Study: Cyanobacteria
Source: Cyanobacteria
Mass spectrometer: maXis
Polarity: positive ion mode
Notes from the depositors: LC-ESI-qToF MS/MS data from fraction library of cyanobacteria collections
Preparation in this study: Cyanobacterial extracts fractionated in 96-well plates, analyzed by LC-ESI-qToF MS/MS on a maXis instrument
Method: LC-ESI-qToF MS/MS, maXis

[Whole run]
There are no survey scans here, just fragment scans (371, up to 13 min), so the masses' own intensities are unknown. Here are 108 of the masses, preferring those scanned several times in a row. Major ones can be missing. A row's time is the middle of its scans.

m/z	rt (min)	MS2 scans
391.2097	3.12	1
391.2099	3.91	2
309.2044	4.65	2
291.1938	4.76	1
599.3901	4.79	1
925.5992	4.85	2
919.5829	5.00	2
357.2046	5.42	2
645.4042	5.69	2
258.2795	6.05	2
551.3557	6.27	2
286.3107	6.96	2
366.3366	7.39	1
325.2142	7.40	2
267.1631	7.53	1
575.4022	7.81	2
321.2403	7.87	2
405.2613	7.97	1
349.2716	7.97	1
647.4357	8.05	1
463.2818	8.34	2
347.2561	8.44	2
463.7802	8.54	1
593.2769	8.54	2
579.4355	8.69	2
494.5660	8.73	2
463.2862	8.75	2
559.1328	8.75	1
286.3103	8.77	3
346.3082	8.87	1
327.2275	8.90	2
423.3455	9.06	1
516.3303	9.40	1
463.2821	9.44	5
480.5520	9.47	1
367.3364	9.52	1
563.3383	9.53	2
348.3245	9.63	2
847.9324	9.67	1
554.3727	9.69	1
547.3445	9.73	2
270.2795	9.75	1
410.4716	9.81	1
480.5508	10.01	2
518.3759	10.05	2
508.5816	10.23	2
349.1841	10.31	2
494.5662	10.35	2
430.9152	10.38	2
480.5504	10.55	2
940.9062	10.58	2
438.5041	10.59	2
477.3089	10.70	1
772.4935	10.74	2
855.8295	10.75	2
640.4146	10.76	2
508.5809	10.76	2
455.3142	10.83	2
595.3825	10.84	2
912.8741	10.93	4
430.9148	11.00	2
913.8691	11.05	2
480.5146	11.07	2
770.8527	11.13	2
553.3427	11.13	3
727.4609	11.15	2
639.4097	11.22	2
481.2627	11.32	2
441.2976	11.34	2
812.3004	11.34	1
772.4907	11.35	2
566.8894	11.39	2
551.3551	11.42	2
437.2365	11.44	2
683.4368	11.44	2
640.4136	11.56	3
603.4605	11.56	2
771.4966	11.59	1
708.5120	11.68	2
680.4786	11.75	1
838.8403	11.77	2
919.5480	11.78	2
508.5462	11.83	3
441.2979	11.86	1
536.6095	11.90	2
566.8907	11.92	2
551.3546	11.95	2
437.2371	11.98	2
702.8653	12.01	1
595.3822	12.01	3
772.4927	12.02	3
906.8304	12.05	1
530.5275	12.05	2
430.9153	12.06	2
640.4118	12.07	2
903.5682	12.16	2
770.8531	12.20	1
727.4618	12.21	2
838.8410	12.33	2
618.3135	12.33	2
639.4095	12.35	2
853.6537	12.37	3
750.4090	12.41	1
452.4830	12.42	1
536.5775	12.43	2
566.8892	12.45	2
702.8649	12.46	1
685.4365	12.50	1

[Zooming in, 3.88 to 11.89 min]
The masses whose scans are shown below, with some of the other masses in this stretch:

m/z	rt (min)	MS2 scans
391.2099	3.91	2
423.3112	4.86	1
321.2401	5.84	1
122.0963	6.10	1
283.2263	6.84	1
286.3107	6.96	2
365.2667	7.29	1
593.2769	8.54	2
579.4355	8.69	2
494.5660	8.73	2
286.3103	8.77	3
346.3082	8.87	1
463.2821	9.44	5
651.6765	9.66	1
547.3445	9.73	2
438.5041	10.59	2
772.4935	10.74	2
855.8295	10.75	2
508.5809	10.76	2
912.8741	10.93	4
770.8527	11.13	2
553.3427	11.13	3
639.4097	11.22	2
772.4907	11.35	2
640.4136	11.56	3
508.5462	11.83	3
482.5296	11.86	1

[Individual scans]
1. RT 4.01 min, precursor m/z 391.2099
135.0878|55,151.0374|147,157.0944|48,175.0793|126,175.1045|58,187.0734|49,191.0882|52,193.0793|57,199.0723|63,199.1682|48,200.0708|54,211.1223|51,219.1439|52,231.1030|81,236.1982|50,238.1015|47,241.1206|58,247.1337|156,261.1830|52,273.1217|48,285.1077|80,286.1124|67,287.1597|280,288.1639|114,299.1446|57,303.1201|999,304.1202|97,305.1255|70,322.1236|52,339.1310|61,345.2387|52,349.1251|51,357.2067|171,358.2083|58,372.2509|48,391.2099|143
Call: Ion formula probably C20H32NaO6+. Another ion of the same compound would help confirm this.
Peak assignments:
199.0723 C11H12NaO2+
199.1682 C12H23O2+
241.1206 C14H18NaO2+
247.1337 C15H19O3+
287.1597 C16H24NaO3+
299.1446 C13H24NaO6+
303.1201 C15H20NaO5+
391.2099 precursor

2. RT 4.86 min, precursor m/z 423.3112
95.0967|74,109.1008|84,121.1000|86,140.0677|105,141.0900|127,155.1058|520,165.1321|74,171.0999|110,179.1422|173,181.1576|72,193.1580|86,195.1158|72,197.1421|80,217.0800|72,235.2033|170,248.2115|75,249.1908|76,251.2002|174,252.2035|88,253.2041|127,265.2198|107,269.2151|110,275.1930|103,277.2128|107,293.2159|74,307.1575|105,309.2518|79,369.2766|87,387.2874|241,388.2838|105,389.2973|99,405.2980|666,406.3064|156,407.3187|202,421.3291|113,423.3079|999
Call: Ion formula probably C25H43O5+.
Peak assignments:
109.1008 C8H13+
121.1000 C9H13+
141.0900 C8H13O2+
155.1058 C9H15O2+
171.0999 C9H15O3+
179.1422 C12H19O+
181.1576 C12H21O+
193.1580 C13H21O+
195.1158 C15H15+
235.2033 C16H27O+
251.2002 C16H27O2+
277.2128 C18H29O2+
369.2766 C25H37O2+
387.2874 C25H39O3+
405.2980 C25H41O4+
423.3079 precursor

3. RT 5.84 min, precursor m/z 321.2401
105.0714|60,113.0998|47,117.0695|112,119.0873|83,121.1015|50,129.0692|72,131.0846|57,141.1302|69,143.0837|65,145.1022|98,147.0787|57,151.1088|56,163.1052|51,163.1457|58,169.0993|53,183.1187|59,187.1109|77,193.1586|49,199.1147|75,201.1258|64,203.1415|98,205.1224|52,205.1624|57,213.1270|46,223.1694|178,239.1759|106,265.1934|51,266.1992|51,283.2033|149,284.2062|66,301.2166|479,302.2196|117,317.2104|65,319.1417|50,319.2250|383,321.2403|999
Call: Ion formula probably C20H33O3+.

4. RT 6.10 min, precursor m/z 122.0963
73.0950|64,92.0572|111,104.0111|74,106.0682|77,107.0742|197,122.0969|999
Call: Tentatively N,N-Dimethylaniline, CN(C)c1ccccc1 (C8H11N, [M+H]+).

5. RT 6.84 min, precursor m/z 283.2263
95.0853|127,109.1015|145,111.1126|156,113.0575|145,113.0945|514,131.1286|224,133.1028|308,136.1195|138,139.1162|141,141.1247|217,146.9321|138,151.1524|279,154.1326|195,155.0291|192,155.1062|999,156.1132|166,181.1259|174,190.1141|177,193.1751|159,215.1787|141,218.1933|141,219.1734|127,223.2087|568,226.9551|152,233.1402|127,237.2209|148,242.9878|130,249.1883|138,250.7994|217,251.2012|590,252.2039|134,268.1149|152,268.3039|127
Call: Ion formula probably C17H31O3+. Some main peaks are unassigned, so the spectrum may be mixed.

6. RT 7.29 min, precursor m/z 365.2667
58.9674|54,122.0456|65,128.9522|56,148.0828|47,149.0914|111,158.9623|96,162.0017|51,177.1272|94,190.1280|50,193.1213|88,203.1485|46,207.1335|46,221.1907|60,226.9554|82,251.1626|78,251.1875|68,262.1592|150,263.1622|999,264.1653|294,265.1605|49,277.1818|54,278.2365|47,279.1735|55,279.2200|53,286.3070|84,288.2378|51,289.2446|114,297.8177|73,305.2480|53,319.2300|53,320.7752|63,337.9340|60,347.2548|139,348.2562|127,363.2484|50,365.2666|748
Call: Ion formula probably C22H37O4+. A better scan would help confirm this.
Peak assignments:
177.1272 C12H17O+
193.1213 C12H17O2+
221.1907 C15H25O+
251.1626 C15H23O3+
263.1622 C16H23O3+
277.1818 C17H25O3+
305.2480 C20H33O2+
319.2300 C20H31O3+
347.2548 C22H35O3+
365.2666 precursor

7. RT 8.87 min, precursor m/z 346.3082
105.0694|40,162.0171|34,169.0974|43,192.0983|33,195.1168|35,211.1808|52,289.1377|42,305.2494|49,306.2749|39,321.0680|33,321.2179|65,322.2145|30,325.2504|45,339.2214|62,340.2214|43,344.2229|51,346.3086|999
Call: Ion formula probably C23H40NO+. A better scan would help confirm this.

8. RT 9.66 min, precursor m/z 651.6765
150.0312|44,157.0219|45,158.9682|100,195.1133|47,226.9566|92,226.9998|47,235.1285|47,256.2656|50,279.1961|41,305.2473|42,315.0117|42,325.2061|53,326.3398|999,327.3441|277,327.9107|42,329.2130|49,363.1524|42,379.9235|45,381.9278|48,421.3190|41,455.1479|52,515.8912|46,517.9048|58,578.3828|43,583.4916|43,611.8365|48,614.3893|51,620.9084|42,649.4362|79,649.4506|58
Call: Ion formula probably C42H87N2O2+. Another ion of the same compound would help confirm this.
Peak assignments:
256.2656 C16H34NO+
326.3398 C21H44NO+

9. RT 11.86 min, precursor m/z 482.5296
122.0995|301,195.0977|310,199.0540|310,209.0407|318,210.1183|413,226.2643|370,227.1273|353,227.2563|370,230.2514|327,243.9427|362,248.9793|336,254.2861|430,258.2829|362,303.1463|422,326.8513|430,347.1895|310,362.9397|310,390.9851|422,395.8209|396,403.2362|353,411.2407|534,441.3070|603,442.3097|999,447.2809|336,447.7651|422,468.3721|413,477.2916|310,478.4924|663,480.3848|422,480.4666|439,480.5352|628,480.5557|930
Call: Reads as inorganic or metal-containing ion. A better scan would help confirm this.

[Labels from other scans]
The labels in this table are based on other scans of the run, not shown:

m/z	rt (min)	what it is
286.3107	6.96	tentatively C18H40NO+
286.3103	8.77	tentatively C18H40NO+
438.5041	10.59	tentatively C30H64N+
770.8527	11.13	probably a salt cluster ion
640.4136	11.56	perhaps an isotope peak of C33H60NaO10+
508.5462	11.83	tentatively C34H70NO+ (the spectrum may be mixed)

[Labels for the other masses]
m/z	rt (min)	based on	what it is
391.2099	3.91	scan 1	tentatively C20H32NaO6+
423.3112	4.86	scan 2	tentatively C25H43O5+
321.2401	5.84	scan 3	tentatively C20H33O3+
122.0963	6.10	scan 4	tentatively N,N-Dimethylaniline, C8H11N [M+H]+, usually a lab contaminant
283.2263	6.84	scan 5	tentatively C17H31O3+ (the spectrum may be mixed)
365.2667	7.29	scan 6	tentatively C22H37O4+
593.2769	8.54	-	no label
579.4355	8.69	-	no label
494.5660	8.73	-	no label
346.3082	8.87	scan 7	tentatively C23H40NO+
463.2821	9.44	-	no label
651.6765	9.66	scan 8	tentatively C42H87N2O2+
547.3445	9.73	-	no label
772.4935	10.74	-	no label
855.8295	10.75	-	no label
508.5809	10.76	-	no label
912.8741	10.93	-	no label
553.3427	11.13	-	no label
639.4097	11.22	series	probably an ethoxylated polymer, in a series with steps of C2H4O
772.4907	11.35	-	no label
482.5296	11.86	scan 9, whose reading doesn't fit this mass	no label